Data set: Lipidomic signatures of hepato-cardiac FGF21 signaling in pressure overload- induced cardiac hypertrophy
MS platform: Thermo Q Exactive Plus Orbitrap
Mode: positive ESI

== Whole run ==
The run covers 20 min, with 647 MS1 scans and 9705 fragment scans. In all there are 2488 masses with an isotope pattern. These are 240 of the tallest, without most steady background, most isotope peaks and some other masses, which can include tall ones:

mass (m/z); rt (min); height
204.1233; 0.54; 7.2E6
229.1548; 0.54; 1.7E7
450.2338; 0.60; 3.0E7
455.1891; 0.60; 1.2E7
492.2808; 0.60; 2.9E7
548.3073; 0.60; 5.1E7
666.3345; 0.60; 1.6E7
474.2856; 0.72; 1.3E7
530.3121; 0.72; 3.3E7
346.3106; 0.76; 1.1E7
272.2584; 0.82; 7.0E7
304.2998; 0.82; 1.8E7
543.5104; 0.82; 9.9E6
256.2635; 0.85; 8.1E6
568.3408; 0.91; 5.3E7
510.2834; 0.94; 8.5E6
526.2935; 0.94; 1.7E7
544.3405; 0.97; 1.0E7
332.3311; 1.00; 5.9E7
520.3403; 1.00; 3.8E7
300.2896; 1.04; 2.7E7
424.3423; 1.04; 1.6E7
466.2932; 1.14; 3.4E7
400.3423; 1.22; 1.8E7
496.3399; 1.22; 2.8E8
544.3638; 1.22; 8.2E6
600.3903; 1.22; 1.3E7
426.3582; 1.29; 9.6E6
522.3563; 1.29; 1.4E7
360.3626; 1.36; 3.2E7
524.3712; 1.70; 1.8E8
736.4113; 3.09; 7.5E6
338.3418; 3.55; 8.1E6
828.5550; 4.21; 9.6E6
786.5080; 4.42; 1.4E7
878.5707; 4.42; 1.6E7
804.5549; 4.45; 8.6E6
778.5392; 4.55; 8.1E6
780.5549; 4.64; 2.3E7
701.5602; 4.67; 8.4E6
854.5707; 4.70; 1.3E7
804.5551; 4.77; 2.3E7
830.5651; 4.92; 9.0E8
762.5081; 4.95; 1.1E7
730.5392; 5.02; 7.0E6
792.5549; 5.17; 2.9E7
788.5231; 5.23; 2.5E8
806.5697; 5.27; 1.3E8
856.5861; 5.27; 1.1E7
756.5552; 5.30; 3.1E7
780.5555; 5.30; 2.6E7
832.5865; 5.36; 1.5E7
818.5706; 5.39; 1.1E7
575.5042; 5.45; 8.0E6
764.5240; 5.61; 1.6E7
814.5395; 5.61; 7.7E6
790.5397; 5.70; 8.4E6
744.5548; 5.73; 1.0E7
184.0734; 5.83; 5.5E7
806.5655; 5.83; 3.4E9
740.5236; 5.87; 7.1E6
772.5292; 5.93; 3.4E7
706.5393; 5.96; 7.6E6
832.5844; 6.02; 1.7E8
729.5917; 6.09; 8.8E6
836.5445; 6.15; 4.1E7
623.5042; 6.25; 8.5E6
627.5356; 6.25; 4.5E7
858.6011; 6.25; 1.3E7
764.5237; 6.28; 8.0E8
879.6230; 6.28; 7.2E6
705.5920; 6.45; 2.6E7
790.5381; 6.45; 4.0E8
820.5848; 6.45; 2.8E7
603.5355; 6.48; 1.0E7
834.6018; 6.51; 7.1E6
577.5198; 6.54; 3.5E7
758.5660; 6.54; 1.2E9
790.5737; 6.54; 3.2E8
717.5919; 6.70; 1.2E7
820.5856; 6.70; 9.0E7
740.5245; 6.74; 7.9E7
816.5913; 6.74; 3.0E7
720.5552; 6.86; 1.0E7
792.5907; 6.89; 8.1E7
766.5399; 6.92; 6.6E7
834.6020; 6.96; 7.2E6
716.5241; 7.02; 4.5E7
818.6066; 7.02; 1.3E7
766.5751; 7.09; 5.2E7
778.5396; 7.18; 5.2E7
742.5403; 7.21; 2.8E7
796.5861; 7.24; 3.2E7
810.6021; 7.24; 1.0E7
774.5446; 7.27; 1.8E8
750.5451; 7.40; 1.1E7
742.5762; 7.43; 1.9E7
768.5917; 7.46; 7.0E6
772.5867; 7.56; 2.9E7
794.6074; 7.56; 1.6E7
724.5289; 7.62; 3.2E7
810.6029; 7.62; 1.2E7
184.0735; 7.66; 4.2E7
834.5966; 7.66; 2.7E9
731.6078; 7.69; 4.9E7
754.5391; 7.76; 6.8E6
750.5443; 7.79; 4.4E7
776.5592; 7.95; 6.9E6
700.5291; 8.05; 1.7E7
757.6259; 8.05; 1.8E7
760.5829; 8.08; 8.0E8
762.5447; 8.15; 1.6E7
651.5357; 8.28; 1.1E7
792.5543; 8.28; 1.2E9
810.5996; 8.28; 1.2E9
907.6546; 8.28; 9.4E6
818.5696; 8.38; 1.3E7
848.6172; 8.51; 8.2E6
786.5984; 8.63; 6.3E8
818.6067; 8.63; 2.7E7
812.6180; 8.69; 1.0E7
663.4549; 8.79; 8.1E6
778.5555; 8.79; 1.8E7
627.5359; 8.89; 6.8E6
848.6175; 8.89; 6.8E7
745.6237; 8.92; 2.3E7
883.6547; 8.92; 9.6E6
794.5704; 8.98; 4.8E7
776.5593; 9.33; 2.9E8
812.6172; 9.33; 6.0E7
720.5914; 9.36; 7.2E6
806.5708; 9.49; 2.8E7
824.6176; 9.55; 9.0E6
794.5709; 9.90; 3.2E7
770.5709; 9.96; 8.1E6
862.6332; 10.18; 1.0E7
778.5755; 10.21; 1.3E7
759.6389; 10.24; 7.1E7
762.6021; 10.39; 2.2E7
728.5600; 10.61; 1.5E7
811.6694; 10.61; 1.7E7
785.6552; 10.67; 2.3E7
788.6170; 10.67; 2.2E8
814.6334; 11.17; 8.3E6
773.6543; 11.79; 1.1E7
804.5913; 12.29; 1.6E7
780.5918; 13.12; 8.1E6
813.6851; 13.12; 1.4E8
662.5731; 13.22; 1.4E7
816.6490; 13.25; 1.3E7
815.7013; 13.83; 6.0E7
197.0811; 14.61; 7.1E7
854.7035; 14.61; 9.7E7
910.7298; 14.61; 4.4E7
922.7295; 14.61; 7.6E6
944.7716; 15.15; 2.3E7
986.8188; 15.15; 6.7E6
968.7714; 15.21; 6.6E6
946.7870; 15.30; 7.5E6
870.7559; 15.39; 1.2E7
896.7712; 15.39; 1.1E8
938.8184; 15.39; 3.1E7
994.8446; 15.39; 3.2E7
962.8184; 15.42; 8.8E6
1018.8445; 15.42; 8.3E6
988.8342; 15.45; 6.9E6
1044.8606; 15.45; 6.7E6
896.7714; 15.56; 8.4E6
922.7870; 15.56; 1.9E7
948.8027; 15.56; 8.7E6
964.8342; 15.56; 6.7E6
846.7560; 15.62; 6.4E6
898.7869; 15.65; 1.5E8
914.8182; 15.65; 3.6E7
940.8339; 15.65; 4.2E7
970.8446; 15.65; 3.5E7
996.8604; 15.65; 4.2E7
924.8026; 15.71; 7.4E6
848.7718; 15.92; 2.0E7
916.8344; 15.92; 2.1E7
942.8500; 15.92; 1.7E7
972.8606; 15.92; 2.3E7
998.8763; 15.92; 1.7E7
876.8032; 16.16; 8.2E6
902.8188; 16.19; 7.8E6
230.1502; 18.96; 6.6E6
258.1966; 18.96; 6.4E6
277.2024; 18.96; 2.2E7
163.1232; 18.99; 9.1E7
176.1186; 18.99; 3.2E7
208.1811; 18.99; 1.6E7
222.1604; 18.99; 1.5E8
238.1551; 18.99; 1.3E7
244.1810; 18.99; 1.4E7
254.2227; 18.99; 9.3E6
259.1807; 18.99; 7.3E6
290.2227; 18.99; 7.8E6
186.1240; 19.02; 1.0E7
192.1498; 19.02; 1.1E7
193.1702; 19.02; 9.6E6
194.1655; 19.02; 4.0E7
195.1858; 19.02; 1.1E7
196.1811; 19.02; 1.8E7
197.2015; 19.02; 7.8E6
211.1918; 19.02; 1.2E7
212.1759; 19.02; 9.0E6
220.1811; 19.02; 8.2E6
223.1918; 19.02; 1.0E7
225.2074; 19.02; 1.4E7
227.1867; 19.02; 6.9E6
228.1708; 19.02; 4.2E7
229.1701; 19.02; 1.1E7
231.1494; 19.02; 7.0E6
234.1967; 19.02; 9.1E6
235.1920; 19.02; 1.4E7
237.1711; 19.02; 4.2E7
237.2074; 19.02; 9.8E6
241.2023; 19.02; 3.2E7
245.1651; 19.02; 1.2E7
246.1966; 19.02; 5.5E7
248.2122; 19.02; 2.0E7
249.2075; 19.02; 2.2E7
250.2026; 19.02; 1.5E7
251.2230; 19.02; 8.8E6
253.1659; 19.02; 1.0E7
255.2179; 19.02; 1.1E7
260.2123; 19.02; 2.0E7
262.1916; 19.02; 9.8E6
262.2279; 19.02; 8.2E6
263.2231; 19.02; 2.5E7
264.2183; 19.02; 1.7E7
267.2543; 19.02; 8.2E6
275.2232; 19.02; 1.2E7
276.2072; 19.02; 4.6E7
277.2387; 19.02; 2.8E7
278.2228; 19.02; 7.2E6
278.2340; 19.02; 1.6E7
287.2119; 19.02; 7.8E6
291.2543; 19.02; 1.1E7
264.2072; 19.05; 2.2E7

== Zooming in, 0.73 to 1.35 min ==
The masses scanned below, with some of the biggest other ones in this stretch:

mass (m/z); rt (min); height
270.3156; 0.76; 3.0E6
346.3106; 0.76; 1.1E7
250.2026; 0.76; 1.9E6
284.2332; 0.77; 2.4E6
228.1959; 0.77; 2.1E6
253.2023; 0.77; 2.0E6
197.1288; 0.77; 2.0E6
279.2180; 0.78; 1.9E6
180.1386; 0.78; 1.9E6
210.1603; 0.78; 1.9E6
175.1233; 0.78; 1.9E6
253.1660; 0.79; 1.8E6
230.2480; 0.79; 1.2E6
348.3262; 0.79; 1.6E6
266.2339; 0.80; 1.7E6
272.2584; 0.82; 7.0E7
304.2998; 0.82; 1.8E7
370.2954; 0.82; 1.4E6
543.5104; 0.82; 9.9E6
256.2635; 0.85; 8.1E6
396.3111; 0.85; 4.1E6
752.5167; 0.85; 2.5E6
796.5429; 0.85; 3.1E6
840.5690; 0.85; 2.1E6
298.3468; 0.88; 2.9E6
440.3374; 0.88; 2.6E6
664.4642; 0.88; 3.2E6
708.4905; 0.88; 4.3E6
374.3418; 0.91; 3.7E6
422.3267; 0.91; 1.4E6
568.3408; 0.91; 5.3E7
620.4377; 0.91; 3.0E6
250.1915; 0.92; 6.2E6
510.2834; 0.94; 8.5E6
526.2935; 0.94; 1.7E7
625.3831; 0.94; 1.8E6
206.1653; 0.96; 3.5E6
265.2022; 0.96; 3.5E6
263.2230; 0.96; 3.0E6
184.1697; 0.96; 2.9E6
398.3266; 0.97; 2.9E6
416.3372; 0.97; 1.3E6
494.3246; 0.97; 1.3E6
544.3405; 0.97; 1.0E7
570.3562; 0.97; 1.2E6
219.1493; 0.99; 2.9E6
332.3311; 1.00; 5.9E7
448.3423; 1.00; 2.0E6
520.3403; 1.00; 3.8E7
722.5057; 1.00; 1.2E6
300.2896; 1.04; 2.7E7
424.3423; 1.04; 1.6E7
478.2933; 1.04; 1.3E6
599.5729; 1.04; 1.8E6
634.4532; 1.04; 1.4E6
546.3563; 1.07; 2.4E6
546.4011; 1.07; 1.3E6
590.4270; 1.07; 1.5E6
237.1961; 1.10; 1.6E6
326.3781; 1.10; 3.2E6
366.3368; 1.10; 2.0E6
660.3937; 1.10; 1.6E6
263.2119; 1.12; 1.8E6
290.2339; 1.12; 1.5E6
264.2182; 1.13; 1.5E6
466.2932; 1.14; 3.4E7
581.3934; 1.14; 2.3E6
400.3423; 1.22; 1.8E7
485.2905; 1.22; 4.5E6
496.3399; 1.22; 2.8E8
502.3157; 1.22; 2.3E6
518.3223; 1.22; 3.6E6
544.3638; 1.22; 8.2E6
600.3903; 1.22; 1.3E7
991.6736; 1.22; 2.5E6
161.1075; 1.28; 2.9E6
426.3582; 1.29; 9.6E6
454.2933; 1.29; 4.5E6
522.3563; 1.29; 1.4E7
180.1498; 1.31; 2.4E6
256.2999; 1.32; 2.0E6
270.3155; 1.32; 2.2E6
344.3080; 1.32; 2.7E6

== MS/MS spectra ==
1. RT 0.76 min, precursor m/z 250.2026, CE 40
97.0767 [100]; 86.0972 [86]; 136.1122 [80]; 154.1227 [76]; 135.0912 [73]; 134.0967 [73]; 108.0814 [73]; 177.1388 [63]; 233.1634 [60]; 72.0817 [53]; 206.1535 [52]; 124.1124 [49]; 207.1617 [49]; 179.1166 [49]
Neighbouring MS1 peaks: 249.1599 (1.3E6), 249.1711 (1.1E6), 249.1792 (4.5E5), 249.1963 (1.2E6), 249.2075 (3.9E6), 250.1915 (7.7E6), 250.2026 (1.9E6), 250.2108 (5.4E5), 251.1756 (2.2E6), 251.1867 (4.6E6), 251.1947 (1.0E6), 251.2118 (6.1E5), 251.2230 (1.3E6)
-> Low-mass fragments fit 97.0767 C5H9N2+, 86.0972 C5H12N+, 72.0817 C4H10N+. Often a marker: 86.0972 (leucine or isoleucine immonium); isomers are possible. Tentative formulas, best first: C13H24N5+, score 0.08. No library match. The spectrum may be mixed.

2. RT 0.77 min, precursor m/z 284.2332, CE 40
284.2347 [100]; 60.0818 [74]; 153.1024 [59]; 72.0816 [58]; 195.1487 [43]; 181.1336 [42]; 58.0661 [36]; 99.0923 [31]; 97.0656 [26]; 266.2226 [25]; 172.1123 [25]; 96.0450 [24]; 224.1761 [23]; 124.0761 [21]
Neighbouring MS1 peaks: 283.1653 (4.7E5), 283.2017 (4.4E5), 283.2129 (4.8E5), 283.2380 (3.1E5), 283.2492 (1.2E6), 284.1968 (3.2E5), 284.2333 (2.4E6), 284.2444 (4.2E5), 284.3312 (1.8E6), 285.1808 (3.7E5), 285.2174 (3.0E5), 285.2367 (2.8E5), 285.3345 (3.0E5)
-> Precursor loses H2O to 266.2226. Low-mass fragments fit 124.0761 C7H10NO+, 99.0923 C5H11N2+, 97.0656 C6H9O+, 96.0450 C5H6NO+, 72.0816 C4H10N+. No formula scored well. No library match. The spectrum may be mixed.

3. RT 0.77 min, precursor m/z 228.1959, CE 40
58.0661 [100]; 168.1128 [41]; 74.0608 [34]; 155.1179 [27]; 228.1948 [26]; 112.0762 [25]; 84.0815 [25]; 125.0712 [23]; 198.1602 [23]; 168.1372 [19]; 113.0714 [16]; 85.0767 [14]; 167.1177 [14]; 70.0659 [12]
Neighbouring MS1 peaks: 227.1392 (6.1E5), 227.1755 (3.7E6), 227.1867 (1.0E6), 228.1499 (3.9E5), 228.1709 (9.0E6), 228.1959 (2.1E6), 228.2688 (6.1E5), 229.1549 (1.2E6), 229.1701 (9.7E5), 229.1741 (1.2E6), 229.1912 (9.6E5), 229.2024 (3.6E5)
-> Best ion formula, uncertain: C13H26NO2+. The spectrum may be mixed.
Peak formulas, by exact mass:
  58.0661 = C3H8N+ loss of C10H18O2
  70.0659 = C4H8N+ loss of C9H18O2
  74.0608 = C3H8NO+ loss of C10H18O
  84.0815 = C5H10N+ loss of C8H16O2
  112.0762 = C6H10NO+ loss of C7H16O
  228.1948 = C13H26NO2+ (precursor)

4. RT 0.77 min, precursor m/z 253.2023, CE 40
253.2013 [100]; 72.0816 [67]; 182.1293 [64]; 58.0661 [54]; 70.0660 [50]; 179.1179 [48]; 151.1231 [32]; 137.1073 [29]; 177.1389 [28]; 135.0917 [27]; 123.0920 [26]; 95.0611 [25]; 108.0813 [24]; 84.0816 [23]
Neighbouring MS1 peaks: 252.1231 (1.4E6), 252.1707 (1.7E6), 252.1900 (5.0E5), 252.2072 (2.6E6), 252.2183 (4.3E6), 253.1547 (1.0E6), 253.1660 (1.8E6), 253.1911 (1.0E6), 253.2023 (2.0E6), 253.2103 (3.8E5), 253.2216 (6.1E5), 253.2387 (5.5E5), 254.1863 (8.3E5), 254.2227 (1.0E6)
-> Low-mass fragments fit 123.0920 C7H11N2+, 108.0813 C7H10N+, 95.0611 C5H7N2+, 84.0816 C5H10N+, 72.0816 C4H10N+, 70.0660 C4H8N+. Often a marker: 84.0816 (lysine or pipecolate immonium), 70.0660 (proline immonium); isomers are possible. No formula scored well. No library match. The spectrum may be mixed.

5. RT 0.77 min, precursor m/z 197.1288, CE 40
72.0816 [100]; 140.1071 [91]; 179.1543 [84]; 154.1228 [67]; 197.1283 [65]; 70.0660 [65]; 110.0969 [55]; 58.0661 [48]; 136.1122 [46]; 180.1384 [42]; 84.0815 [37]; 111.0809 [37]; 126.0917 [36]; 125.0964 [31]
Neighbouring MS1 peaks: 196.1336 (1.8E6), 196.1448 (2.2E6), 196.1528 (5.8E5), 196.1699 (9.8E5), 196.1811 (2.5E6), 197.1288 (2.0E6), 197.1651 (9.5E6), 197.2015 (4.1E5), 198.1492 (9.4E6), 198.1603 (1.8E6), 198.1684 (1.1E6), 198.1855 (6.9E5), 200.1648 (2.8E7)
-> Best ion formula, uncertain: C10H17N2O2+. The spectrum may be mixed.
Peak formulas, by exact mass:
  58.0661 = C3H8N+ loss of C7H9NO2
  70.0660 = C4H8N+ loss of C6H9NO2
  72.0816 = C4H10N+ loss of C6H7NO2
  84.0815 = C5H10N+ loss of C5H7NO2
  110.0969 = C7H12N+ loss of C3H5NO2
  111.0809 = C7H11O+ loss of C3H6N2O
  125.0964 = C8H13O+ loss of C2H4N2O
  126.0917 = C7H12NO+ loss of C3H5NO
  136.1122 = C9H14N+ loss of CH3NO2
  140.1071 = C8H14NO+ loss of C2H3NO
  154.1228 = C9H16NO+ loss of HNCO
  197.1283 = C10H17N2O2+ (precursor)

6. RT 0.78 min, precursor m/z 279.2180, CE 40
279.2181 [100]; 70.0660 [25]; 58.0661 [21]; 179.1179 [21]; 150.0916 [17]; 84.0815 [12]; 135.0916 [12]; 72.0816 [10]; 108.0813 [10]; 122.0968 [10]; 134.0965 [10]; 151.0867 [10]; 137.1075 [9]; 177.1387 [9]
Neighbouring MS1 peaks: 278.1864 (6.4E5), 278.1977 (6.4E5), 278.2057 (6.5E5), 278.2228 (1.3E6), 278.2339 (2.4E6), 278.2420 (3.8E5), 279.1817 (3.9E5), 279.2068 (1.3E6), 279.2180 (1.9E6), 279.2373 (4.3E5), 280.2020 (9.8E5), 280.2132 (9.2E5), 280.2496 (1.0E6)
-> Low-mass fragments fit 137.1075 C8H13N2+, 108.0813 C7H10N+, 84.0815 C5H10N+, 72.0816 C4H10N+, 70.0660 C4H8N+. Often a marker: 84.0815 (lysine or pipecolate immonium), 70.0660 (proline immonium); isomers are possible. No formula scored well. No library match. The spectrum may be mixed.

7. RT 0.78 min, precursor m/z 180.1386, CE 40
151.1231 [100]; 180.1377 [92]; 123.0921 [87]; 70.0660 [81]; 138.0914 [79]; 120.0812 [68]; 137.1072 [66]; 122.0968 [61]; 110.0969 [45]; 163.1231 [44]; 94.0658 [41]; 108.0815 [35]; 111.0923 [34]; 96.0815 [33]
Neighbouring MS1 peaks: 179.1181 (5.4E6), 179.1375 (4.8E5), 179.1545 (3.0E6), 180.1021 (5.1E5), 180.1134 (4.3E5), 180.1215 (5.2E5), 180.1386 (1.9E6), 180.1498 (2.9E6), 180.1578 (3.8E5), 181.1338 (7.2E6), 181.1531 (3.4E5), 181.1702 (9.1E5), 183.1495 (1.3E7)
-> Best ion formula, uncertain: C11H18NO+. The spectrum may be mixed.
Peak formulas, by exact mass:
  70.0660 = C4H8N+ loss of C7H10O
  94.0658 = C6H8N+ loss of C5H10O
  96.0815 = C6H10N+ loss of C5H8O
  108.0815 = C7H10N+ loss of C4H8O
  110.0969 = C7H12N+ loss of C4H6O
  138.0914 = C8H12NO+ loss of C3H6
  180.1377 = C11H18NO+ (precursor)

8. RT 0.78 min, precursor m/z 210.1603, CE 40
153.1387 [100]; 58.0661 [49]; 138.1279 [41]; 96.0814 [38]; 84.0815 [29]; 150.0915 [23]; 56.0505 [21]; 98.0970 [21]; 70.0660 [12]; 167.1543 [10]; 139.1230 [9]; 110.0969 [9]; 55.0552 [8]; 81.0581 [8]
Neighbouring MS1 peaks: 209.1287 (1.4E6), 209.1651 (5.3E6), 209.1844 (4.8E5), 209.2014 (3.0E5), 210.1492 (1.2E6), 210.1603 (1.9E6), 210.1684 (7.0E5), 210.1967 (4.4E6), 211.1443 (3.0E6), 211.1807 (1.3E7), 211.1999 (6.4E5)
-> Low-mass fragments fit 138.1279 C9H16N+, 110.0969 C7H12N+, 98.0970 C6H12N+, 96.0814 C6H10N+, 84.0815 C5H10N+, 70.0660 C4H8N+. Often a marker: 84.0815 (lysine or pipecolate immonium); isomers are possible. No formula scored well. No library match. The spectrum may be mixed.

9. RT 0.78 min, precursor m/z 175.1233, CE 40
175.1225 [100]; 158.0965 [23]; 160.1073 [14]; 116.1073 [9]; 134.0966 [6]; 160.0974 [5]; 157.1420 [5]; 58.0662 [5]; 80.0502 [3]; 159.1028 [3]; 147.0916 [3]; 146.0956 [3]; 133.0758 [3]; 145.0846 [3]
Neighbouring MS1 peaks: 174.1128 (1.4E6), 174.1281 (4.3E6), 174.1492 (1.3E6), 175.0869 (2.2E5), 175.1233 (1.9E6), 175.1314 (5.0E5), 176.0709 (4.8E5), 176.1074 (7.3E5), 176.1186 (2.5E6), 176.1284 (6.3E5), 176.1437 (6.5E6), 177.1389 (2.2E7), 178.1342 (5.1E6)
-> Precursor loses NH3 to 158.0965, C2H4 to 147.0916, C3H6 to 133.0758. Low-mass fragments fit 159.1028 C8H15O3+, 80.0502 C5H6N+. No formula scored well. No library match.

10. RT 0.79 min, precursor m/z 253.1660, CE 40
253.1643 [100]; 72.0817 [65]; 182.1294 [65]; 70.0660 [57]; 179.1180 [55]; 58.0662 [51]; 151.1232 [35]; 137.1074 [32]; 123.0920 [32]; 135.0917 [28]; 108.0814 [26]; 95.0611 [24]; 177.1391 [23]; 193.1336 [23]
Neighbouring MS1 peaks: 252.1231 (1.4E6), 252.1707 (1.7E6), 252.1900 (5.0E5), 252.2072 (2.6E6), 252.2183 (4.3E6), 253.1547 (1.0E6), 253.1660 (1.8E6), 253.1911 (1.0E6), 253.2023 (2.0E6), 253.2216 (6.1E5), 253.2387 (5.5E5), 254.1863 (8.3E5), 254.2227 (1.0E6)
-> Low-mass fragments fit 123.0920 C7H11N2+, 108.0814 C7H10N+, 95.0611 C5H7N2+, 72.0817 C4H10N+, 70.0660 C4H8N+. Often a marker: 70.0660 (proline immonium); isomers are possible. No formula scored well. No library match. The spectrum may be mixed.

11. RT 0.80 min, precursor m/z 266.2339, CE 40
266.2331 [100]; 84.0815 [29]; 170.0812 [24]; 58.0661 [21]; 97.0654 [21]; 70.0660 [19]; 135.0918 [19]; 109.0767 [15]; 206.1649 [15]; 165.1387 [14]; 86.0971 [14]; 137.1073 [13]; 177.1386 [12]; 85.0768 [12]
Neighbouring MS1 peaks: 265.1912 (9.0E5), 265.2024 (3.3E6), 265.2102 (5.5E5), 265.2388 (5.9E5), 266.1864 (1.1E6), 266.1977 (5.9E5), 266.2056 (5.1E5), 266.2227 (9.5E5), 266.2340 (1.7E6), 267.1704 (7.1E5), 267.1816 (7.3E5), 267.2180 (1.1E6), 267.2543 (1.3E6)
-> Low-mass fragments fit 109.0767 C6H9N2+, 85.0768 C4H9N2+. No formula scored well. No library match. The spectrum may be mixed.

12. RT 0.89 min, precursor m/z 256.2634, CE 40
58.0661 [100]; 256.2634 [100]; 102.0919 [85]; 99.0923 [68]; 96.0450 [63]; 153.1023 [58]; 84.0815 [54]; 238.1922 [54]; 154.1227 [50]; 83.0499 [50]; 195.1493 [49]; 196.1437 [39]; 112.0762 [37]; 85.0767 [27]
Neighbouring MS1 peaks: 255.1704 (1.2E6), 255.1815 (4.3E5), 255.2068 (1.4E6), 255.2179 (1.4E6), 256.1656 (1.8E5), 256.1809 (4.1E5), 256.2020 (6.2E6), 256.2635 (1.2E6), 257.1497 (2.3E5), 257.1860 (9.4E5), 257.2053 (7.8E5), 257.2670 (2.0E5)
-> Ion formula C16H34NO+; adduct and structure open. This scan alone may not settle the call. The spectrum may be mixed.

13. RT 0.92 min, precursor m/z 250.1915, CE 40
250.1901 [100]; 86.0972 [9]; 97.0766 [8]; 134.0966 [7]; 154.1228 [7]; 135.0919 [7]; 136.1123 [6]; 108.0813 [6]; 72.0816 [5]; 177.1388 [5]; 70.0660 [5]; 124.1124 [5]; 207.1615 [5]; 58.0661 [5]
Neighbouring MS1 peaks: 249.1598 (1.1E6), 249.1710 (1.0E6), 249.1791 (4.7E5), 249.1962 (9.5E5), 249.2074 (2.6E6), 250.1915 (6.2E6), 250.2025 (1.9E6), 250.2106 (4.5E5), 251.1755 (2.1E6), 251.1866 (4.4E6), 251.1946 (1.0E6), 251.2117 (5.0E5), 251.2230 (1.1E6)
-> Tentative formulas, best first: C14H24N3O+, score 0.89. If right, neutral C14H23N3O, [M+H]+. Assuming C14H24N3O+: peaks explained: 177.1388 C11H17N2+, 154.1228 C9H16NO+, 136.1123 C9H14N+, 124.1124 C8H14N+, 108.0813 C7H10N+, 97.0766 C5H9N2+, 86.0972 C5H12N+, 72.0816 C4H10N+, 70.0660 C4H8N+, 58.0661 C3H8N+. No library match.

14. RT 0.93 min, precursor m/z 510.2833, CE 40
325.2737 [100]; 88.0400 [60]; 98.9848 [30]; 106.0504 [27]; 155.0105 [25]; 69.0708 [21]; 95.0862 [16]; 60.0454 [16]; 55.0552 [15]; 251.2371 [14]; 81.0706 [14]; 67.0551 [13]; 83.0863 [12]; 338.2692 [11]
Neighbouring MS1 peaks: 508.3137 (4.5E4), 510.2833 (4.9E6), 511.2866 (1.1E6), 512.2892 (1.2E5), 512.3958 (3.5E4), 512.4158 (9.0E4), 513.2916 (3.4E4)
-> Ion formula C23H45NO9P+; adduct and structure open. Likely class: Glycerophospholipids.
Peak formulas, by exact mass:
  55.0552 = C4H7+
  60.0454 = C2H6NO+
  67.0551 = C5H7+
  69.0708 = C5H9+
  81.0706 = C6H9+
  83.0863 = C6H11+
  88.0400 = C3H6NO2+
  95.0862 = C7H11+
  98.9848 = H4O4P+
  106.0504 = C3H8NO3+
  155.0105 = C3H8O5P+

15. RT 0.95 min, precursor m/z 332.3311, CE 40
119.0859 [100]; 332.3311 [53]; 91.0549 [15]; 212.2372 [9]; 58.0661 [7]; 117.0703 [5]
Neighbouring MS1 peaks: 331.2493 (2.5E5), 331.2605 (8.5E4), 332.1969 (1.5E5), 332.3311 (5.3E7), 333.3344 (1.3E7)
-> Likely dodecyl-[(4-ethylphenyl)methyl]-dimethylazanium, CCCCCCCCCCCC[N+](C)(C)Cc1ccc(CC)cc1 or a close isomer (C23H42N, [M]+).
Peak formulas, by exact mass:
  58.0661 = C3H8N+
  91.0549 = C7H7+
  117.0703 = C9H9+
  119.0859 = C9H11+
  332.3311 = C23H42N+ (precursor)

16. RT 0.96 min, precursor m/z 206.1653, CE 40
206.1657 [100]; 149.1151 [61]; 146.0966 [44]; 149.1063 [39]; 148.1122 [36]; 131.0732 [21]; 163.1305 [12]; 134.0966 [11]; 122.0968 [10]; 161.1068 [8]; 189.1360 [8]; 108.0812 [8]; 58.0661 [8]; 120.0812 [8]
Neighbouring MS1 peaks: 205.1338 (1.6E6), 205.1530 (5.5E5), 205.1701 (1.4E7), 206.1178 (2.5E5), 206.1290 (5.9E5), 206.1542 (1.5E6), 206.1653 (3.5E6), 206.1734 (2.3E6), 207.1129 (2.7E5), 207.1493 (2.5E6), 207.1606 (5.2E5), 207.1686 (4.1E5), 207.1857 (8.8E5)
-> Low-mass fragments fit 108.0812 C7H10N+. No formula scored well. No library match. The spectrum may be mixed.

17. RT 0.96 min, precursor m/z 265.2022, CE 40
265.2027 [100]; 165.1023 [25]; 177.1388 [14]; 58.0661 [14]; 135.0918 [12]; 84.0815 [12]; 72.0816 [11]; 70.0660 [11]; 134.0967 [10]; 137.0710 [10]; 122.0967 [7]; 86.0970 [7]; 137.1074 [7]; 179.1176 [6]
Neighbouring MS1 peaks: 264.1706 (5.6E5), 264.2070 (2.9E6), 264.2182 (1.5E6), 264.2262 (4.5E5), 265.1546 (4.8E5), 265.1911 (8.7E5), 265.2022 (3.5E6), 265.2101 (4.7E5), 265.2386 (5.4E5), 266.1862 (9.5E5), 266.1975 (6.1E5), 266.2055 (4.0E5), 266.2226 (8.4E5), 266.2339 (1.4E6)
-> Low-mass fragments fit 86.0970 C5H12N+, 84.0815 C5H10N+, 72.0816 C4H10N+, 70.0660 C4H8N+. Often a marker: 86.0970 (leucine or isoleucine immonium), 84.0815 (lysine or pipecolate immonium), 70.0660 (proline immonium); isomers are possible. No formula scored well. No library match.

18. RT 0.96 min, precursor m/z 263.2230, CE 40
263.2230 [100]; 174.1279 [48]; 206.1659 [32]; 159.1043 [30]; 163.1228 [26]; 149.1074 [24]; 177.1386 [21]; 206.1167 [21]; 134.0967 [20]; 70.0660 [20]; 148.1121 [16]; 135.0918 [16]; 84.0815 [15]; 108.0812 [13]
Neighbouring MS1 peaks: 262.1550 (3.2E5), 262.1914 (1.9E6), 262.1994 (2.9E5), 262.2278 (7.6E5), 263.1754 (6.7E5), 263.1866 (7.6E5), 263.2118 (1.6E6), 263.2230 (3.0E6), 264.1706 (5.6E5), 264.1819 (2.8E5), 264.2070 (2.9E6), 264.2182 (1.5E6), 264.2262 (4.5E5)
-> Low-mass fragments fit 108.0812 C7H10N+, 84.0815 C5H10N+, 70.0660 C4H8N+. Often a marker: 84.0815 (lysine or pipecolate immonium), 70.0660 (proline immonium); isomers are possible. No formula scored well. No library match. The spectrum may be mixed.

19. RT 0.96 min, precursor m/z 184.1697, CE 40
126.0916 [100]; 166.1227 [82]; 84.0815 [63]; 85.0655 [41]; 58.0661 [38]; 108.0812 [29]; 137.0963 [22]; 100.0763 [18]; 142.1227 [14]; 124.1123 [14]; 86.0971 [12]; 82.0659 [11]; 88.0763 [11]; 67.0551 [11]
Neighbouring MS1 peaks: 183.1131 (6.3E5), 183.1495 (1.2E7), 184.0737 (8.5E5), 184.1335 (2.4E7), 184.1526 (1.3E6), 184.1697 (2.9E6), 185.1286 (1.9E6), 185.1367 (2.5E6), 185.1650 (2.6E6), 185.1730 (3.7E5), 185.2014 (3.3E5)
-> Best ion formula, uncertain: C11H22NO+. The call may need more than this one scan. The spectrum may be mixed.
Peak formulas, by exact mass:
  58.0661 = C3H8N+ loss of C8H14O
  67.0551 = C5H7+ loss of C6H15NO
  82.0659 = C5H8N+ loss of C6H14O
  84.0815 = C5H10N+ loss of C6H12O
  85.0655 = C5H9O+ loss of C6H13N
  86.0971 = C5H12N+ loss of C6H10O
  88.0763 = C4H10NO+ loss of C7H12
  100.0763 = C5H10NO+ loss of C6H12
  124.1123 = C8H14N+ loss of C3H8O
  126.0916 = C7H12NO+ loss of C4H10
  142.1227 = C8H16NO+ loss of C3H6

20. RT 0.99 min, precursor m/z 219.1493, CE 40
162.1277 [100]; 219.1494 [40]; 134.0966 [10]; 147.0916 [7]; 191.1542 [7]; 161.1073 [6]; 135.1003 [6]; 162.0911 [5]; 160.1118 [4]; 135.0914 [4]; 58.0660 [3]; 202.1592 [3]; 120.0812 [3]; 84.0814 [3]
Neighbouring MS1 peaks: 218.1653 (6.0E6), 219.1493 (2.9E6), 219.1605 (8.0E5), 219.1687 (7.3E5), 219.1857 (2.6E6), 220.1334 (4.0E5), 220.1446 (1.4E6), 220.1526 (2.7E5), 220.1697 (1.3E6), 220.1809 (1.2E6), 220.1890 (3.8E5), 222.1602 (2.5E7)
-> Best ion formula, uncertain: C13H19N2O+. Another ion of the same compound would help confirm this. The spectrum may be mixed.
Peak formulas, by exact mass:
  147.0916 = C9H11N2+ loss of C4H8O
  161.1073 = C10H13N2+ loss of C3H6O
  162.1277 = C11H16N+ loss of C2H3NO
  219.1494 = C13H19N2O+ (precursor)

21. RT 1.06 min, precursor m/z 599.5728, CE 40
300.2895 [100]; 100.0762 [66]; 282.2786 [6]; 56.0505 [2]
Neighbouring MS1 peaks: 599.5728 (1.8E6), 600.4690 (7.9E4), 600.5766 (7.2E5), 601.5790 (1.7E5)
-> Ion formula C36H75N2O4+; adduct and structure open. Another ion of the same compound would help confirm this.

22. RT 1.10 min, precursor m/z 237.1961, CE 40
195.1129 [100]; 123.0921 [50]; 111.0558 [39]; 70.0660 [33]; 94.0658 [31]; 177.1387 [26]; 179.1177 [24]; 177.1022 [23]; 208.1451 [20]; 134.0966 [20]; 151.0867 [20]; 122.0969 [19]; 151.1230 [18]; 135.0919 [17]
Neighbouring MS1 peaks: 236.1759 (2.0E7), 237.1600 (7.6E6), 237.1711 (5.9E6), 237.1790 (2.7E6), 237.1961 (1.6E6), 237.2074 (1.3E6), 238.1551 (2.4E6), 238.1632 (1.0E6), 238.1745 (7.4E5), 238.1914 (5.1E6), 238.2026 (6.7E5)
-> Best ion formula, uncertain: C14H25N2O+. Another ion of the same compound would help confirm this. The spectrum may be mixed.
Peak formulas, by exact mass:
  70.0660 = C4H8N+ loss of C10H17NO
  94.0658 = C6H8N+ loss of C8H17NO
  111.0558 = C5H7N2O+ loss of C9H18
  123.0921 = C7H11N2+ loss of C7H14O
  151.0867 = C8H11N2O+ loss of C6H14
  151.1230 = C9H15N2+ loss of C5H10O
  177.1387 = C11H17N2+ loss of C3H8O

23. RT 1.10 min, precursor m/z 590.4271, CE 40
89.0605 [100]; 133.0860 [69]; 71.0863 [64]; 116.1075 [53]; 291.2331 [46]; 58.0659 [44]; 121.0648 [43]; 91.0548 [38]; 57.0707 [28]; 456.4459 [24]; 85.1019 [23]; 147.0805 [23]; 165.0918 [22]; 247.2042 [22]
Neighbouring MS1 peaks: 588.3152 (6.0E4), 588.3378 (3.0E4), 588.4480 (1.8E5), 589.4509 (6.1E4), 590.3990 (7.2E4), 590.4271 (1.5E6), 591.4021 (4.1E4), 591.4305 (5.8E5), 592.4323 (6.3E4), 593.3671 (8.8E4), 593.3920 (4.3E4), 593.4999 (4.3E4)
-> Best ion formula, uncertain: C31H60NO9+. Likely class: Phenol ethers.
Peak formulas, by exact mass:
  57.0707 = C4H9+
  71.0863 = C5H11+
  85.1019 = C6H13+
  91.0548 = C7H7+
  121.0648 = C8H9O+
  147.0805 = C10H11O+
  165.0918 = C10H13O2+
  291.2331 = C19H31O2+

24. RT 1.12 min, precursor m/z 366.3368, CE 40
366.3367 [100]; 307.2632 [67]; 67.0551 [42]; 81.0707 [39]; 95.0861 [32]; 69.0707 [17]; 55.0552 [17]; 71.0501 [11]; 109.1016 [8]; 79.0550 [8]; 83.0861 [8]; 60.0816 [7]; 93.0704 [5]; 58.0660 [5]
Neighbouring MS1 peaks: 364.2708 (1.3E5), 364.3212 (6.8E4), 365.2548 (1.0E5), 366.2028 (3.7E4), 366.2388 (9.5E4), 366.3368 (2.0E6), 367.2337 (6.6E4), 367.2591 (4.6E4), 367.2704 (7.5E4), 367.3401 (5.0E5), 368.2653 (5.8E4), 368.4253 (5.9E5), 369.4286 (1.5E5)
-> Ion formula C23H44NO2+; adduct and structure open.
Peak formulas, by exact mass:
  55.0552 = C4H7+
  58.0660 = C3H8N+
  60.0816 = C3H10N+
  67.0551 = C5H7+
  69.0707 = C5H9+
  71.0501 = C4H7O+
  79.0550 = C6H7+
  81.0707 = C6H9+
  83.0861 = C6H11+
  93.0704 = C7H9+
  95.0861 = C7H11+
  109.1016 = C8H13+
  366.3367 = C23H44NO2+ (precursor)

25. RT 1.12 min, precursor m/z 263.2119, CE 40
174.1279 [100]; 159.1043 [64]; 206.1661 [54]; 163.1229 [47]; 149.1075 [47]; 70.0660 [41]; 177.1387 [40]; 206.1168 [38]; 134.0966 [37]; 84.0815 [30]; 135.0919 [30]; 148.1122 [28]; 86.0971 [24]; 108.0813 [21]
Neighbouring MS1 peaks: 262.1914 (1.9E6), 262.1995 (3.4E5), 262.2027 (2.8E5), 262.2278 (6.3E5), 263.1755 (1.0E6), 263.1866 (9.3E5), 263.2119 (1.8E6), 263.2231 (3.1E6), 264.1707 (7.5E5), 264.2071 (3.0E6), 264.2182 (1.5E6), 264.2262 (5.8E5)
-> Low-mass fragments fit 108.0813 C7H10N+, 86.0971 C5H12N+, 84.0815 C5H10N+, 70.0660 C4H8N+. Often a marker: 86.0971 (leucine or isoleucine immonium), 84.0815 (lysine or pipecolate immonium), 70.0660 (proline immonium); isomers are possible. No formula scored well. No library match. The spectrum may be mixed.

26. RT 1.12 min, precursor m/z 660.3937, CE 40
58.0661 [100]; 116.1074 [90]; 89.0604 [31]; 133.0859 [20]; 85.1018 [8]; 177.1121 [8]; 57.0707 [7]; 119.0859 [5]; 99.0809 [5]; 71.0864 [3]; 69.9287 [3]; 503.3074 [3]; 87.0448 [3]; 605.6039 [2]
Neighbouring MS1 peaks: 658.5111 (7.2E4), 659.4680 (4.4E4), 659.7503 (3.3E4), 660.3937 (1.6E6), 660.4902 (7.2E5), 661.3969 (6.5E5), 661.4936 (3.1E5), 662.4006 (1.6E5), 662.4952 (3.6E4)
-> Low-mass fragments fit 119.0859 C9H11+, 116.1074 C6H14NO+, 99.0809 C6H11O+, 89.0604 C4H9O2+, 85.1018 C6H13+, 57.0707 C4H9+. Often a marker: 89.0604 (polyethylene glycol unit); isomers are possible. No formula scored well. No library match.

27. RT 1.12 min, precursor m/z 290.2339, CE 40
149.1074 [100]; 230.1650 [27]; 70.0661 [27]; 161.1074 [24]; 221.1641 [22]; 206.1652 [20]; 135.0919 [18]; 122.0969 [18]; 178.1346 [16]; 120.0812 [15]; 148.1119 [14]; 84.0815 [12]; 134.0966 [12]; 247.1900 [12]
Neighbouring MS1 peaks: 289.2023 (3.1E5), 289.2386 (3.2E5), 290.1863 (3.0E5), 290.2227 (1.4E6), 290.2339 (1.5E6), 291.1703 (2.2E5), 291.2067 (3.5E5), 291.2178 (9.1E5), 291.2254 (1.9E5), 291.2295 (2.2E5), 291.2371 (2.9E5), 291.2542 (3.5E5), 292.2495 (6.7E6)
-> Low-mass fragments fit 84.0815 C5H10N+, 70.0661 C4H8N+. Often a marker: 70.0661 (proline immonium); isomers are possible. No formula scored well. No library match. The spectrum may be mixed.

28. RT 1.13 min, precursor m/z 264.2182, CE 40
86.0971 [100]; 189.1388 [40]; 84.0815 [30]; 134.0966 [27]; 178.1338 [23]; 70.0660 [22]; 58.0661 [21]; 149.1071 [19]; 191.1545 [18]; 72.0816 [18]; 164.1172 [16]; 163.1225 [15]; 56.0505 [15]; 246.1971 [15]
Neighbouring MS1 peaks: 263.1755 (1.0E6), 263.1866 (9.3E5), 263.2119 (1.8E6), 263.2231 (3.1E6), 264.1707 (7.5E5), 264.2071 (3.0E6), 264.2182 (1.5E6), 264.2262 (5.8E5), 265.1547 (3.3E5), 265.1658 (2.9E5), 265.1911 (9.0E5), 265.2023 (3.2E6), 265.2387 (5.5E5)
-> Low-mass fragments fit 86.0971 C5H12N+, 72.0816 C4H10N+. Often a marker: 86.0971 (leucine or isoleucine immonium); isomers are possible. No formula scored well. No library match. The spectrum may be mixed.

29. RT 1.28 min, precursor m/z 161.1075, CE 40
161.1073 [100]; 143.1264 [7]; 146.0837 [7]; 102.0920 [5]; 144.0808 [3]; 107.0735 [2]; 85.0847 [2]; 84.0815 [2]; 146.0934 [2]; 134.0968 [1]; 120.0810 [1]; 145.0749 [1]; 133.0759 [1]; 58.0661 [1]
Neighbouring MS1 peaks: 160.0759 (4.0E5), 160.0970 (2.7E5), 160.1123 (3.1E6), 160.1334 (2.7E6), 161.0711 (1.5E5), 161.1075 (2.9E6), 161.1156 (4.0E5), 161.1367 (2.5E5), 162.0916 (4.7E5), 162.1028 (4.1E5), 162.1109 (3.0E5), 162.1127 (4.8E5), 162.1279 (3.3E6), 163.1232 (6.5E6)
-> Best ion formula, uncertain: C10H13N2+. The call may need more than this one scan.

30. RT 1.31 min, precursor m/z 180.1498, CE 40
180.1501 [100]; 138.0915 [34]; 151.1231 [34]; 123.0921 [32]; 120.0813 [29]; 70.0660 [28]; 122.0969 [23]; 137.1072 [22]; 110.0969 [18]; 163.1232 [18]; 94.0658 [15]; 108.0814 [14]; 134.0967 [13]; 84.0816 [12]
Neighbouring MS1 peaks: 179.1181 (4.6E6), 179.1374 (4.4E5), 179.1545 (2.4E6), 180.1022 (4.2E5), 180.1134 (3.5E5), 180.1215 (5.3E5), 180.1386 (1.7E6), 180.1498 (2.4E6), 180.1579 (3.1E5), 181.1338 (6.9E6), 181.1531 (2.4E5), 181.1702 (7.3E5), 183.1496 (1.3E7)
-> Ion formula C10H18N3+; adduct and structure open. The spectrum may be mixed.
Peak formulas, by exact mass:
  70.0660 = C4H8N+ loss of C6H10N2
  84.0816 = C5H10N+ loss of C5H8N2
  94.0658 = C6H8N+ loss of C4H10N2
  108.0814 = C7H10N+ loss of C3H8N2
  110.0969 = C7H12N+ loss of C3H6N2
  123.0921 = C7H11N2+ loss of C3H7N
  137.1072 = C8H13N2+ loss of C2H5N
  151.1231 = C9H15N2+ loss of CH3N
  163.1232 = C10H15N2+ loss of NH3
  180.1501 = C10H18N3+ (precursor)

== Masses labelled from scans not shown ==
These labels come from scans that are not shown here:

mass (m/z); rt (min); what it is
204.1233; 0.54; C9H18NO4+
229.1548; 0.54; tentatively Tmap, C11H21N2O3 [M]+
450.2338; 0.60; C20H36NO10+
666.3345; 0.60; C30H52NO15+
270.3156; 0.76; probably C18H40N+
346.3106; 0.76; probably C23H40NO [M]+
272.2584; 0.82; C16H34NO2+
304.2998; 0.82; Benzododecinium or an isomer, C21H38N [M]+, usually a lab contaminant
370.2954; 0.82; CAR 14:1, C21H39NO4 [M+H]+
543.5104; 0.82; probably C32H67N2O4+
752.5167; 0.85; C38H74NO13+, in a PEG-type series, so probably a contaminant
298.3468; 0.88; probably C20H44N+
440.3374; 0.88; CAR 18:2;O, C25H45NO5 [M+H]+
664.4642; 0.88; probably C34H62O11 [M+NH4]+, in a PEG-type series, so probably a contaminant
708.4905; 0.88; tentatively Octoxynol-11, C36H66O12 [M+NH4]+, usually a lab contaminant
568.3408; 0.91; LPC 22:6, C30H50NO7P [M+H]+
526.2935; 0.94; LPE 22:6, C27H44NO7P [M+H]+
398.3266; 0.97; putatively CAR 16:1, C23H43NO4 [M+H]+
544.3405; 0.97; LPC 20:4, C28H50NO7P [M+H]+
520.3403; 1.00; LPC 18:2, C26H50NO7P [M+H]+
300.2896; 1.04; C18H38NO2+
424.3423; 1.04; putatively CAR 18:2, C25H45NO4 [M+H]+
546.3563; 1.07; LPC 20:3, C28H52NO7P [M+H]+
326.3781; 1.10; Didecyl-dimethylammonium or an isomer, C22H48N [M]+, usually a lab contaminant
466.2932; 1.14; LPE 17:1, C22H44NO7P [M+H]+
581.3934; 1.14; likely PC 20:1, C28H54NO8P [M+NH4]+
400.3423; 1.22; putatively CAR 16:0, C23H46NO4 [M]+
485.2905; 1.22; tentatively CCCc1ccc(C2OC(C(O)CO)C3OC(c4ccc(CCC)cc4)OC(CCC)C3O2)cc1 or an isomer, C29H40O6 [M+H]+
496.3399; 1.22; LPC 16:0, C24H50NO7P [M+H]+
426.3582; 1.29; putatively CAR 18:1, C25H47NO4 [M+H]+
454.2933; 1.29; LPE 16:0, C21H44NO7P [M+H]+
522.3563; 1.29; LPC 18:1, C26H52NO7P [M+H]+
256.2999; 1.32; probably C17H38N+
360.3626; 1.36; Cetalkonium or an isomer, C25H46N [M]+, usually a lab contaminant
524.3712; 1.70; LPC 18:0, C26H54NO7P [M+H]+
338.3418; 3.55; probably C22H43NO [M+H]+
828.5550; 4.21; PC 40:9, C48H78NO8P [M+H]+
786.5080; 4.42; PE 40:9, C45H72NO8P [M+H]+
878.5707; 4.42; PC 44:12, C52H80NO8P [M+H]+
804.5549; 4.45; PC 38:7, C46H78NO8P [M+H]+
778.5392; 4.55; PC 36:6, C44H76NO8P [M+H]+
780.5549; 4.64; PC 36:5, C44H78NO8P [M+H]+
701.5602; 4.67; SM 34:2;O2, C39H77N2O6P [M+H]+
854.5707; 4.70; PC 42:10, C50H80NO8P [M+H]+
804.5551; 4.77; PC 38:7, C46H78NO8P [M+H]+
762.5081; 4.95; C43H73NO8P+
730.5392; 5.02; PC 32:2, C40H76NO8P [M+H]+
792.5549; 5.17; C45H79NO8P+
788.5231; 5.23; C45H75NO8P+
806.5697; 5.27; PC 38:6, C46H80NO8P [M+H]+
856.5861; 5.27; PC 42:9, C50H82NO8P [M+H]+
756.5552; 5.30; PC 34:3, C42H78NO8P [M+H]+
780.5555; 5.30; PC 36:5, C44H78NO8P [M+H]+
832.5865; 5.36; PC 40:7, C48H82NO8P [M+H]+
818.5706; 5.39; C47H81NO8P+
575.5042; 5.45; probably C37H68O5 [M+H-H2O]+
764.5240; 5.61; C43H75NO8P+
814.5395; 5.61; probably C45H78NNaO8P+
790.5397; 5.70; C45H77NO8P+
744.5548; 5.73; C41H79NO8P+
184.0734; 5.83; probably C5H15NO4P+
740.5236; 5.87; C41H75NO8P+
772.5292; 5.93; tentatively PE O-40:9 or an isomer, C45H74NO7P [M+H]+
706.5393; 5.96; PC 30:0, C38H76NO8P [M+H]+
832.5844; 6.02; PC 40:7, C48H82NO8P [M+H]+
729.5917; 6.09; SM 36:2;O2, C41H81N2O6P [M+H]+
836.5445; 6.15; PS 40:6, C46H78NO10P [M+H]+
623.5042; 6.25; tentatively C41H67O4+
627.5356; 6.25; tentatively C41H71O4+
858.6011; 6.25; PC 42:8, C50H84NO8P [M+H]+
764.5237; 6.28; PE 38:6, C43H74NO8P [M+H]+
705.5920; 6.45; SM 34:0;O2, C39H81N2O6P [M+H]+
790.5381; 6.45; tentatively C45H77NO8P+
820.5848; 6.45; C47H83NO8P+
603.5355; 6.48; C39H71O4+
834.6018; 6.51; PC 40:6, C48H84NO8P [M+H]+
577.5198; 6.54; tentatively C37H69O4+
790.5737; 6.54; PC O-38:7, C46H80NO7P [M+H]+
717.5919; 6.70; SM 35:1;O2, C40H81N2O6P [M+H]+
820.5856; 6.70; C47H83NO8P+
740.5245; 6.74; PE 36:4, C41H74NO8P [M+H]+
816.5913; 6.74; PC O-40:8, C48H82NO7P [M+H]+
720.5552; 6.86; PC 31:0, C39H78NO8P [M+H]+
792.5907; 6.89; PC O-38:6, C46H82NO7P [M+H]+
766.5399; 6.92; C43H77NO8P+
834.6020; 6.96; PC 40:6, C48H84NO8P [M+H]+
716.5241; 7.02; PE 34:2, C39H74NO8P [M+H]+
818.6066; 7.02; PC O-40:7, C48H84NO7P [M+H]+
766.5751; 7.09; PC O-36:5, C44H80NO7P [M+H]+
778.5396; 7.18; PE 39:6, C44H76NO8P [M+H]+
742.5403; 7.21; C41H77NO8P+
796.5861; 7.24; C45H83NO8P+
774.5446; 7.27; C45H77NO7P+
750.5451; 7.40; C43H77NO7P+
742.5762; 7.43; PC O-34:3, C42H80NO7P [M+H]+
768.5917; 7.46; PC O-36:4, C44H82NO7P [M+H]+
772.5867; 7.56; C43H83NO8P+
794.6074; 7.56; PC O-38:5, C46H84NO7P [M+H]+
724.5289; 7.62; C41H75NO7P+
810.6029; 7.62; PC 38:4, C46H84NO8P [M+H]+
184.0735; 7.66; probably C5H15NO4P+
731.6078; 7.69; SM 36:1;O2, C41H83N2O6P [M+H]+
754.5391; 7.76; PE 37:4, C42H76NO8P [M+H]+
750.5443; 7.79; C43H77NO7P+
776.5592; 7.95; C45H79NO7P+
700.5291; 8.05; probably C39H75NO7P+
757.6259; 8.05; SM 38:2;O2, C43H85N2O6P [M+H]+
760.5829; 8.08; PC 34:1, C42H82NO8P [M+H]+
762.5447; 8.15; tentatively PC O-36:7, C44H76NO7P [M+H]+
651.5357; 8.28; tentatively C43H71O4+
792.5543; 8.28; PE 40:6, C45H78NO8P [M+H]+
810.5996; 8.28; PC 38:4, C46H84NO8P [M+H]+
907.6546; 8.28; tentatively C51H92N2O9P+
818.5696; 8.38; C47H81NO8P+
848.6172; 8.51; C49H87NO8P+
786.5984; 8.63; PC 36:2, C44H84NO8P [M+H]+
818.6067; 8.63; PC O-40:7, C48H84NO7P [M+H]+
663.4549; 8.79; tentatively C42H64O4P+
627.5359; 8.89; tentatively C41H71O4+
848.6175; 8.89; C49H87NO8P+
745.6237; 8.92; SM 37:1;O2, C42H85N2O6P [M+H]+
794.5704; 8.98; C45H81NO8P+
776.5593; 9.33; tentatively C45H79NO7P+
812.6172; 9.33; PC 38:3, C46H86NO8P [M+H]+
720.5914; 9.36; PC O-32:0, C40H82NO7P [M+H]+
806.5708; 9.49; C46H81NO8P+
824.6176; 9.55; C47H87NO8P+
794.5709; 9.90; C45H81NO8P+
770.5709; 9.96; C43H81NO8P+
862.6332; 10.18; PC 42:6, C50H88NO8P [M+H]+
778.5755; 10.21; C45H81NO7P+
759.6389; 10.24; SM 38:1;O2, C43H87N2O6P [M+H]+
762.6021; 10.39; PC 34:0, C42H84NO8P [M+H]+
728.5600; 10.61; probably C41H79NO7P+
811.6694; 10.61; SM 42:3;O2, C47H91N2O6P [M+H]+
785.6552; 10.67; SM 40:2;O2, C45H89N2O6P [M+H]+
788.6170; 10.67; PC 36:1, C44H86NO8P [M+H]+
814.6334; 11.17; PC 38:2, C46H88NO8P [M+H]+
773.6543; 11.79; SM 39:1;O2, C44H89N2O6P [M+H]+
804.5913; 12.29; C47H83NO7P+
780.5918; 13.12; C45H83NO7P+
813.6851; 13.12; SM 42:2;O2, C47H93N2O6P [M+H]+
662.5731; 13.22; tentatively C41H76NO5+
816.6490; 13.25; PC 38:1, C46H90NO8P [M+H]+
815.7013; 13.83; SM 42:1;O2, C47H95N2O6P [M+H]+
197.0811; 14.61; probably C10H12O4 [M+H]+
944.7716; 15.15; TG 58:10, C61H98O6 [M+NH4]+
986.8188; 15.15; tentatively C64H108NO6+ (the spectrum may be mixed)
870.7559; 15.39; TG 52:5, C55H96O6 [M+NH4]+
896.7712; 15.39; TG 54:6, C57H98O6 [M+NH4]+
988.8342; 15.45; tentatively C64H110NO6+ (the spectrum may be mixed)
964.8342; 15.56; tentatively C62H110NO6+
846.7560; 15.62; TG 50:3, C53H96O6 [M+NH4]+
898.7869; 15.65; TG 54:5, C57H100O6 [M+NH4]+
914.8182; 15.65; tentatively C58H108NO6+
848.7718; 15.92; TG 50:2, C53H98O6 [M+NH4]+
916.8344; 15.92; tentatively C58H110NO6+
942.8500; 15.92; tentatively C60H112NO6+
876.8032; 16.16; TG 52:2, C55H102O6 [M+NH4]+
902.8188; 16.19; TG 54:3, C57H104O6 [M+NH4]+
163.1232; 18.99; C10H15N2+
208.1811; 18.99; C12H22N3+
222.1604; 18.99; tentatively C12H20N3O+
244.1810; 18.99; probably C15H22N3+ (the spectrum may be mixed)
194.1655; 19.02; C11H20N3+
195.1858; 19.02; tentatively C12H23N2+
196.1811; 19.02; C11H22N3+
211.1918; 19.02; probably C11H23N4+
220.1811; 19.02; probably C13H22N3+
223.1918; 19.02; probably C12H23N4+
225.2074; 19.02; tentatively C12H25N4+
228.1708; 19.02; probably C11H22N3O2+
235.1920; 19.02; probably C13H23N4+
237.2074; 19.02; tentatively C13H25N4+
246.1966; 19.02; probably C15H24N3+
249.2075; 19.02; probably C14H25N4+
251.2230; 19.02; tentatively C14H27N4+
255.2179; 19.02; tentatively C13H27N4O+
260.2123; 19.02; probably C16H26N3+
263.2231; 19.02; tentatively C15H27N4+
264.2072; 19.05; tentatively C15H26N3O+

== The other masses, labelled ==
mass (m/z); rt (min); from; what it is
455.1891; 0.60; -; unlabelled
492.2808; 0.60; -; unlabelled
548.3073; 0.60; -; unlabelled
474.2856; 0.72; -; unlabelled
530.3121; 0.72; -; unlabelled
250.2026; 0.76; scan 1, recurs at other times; unlabelled (perhaps background, or a peak's tail)
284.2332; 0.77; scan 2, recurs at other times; unlabelled (perhaps background, or a peak's tail)
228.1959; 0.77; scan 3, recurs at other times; tentatively C13H26NO2+ (the spectrum may be mixed) (perhaps background, or a peak's tail)
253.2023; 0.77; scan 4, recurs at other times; unlabelled (perhaps background, or a peak's tail)
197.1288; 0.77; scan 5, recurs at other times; tentatively C10H17N2O2+ (the spectrum may be mixed) (perhaps background, or a peak's tail)
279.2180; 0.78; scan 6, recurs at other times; unlabelled (perhaps background, or a peak's tail)
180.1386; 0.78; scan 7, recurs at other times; tentatively C11H18NO+ (the spectrum may be mixed) (perhaps background, or a peak's tail)
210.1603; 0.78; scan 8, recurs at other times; unlabelled (perhaps background, or a peak's tail)
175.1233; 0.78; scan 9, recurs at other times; unlabelled (perhaps background, or a peak's tail)
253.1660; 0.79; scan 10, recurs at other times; unlabelled (perhaps background, or a peak's tail)
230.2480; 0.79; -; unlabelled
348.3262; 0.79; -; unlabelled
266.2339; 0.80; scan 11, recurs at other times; unlabelled (perhaps background, or a peak's tail)
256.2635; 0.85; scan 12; probably C16H34NO+ (the spectrum may be mixed)
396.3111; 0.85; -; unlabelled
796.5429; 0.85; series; probably a PEG-type polymer or detergent, in a series 44.026 Da apart in neutral mass
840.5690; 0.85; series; probably a PEG-type polymer or detergent, in a series 44.026 Da apart in neutral mass
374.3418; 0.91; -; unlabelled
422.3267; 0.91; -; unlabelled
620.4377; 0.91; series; probably a PEG-type polymer or detergent, in a series 44.026 Da apart in neutral mass
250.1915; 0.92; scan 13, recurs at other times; unlabelled (perhaps background, or a peak's tail)
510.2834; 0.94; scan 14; C23H45NO9P+
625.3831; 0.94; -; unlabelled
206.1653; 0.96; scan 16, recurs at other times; unlabelled (perhaps background, or a peak's tail)
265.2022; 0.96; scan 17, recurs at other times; unlabelled (perhaps background, or a peak's tail)
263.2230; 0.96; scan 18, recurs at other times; unlabelled (perhaps background, or a peak's tail)
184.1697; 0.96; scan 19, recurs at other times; tentatively C11H22NO+ (the spectrum may be mixed) (perhaps background, or a peak's tail)
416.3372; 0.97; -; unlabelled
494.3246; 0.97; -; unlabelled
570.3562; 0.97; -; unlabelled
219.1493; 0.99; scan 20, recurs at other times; tentatively C13H19N2O+ (the spectrum may be mixed) (perhaps background, or a peak's tail)
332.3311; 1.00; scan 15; likely dodecyl-[(4-ethylphenyl)methyl]-dimethylazanium or an isomer, C23H42N [M]+, usually a lab contaminant
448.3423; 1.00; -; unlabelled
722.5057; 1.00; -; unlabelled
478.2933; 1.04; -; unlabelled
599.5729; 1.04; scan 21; probably C36H75N2O4+
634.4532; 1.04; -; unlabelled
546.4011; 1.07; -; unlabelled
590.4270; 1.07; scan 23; tentatively C31H60NO9+
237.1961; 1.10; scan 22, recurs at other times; tentatively C14H25N2O+ (the spectrum may be mixed) (perhaps background, or a peak's tail)
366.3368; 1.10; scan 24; C23H44NO2+
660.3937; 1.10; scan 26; unlabelled
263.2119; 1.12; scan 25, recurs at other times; unlabelled (perhaps background, or a peak's tail)
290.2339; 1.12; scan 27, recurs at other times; unlabelled (perhaps background, or a peak's tail)
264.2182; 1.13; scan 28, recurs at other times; unlabelled (perhaps background, or a peak's tail)
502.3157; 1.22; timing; probably [M+NH4]+ of the molecule that gives 485.2905 (C29H40O6)
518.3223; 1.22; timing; probably [M+Na]+ of the molecule that gives 496.3399 (LPC 16:0)
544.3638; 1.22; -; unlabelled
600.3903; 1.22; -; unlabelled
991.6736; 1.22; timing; probably [2M+H]+ of the molecule that gives 496.3399 (LPC 16:0)
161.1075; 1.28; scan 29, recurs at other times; tentatively C10H13N2+ (perhaps background, or a peak's tail)
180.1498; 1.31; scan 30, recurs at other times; C10H18N3+ (the spectrum may be mixed) (perhaps background, or a peak's tail)
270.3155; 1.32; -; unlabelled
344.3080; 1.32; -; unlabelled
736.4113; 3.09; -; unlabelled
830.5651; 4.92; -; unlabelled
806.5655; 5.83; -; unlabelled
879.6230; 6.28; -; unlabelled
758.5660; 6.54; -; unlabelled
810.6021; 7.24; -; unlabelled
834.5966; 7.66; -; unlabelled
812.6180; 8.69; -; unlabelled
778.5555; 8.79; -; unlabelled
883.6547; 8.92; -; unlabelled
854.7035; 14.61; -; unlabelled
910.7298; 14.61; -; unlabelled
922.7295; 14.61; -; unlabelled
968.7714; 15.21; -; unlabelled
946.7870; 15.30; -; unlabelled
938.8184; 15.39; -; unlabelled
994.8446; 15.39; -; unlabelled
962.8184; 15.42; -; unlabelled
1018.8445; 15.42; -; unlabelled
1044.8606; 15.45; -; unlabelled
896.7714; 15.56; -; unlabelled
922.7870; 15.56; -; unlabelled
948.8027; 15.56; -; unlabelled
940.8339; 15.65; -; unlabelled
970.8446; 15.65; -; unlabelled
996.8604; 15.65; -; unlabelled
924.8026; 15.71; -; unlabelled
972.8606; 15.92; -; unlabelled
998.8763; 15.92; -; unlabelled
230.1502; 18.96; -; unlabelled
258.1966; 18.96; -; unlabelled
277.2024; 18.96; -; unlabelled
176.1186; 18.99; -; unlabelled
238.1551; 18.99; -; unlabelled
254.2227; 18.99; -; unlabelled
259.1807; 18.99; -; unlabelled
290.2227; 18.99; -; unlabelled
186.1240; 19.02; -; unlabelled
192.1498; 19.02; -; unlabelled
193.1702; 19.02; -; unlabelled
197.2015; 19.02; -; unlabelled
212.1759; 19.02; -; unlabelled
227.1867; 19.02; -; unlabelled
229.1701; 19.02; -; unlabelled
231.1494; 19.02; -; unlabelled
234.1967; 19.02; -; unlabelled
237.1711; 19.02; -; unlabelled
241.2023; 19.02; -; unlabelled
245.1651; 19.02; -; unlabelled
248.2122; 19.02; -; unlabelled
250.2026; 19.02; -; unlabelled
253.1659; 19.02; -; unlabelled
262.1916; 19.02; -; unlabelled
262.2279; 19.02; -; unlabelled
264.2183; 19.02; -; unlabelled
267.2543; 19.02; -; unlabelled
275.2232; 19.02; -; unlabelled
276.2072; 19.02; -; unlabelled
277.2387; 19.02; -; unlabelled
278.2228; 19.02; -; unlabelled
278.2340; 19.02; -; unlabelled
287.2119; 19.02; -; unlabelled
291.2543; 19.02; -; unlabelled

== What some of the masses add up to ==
- At 1.22 min, 3 masses probably come from one molecule, LPC 16:0 (C24H50NO7P): 496.3399 [M+H]+, 518.3223 [M+Na]+ and 991.6736 [2M+H]+.
- At 1.22 min, 2 masses probably come from one molecule, tentatively CCCc1ccc(C2OC(C(O)CO)C3OC(c4ccc(CCC)cc4)OC(CCC)C3O2)cc1 or an isomer (C29H40O6): 485.2905 [M+H]+ and 502.3157 [M+NH4]+.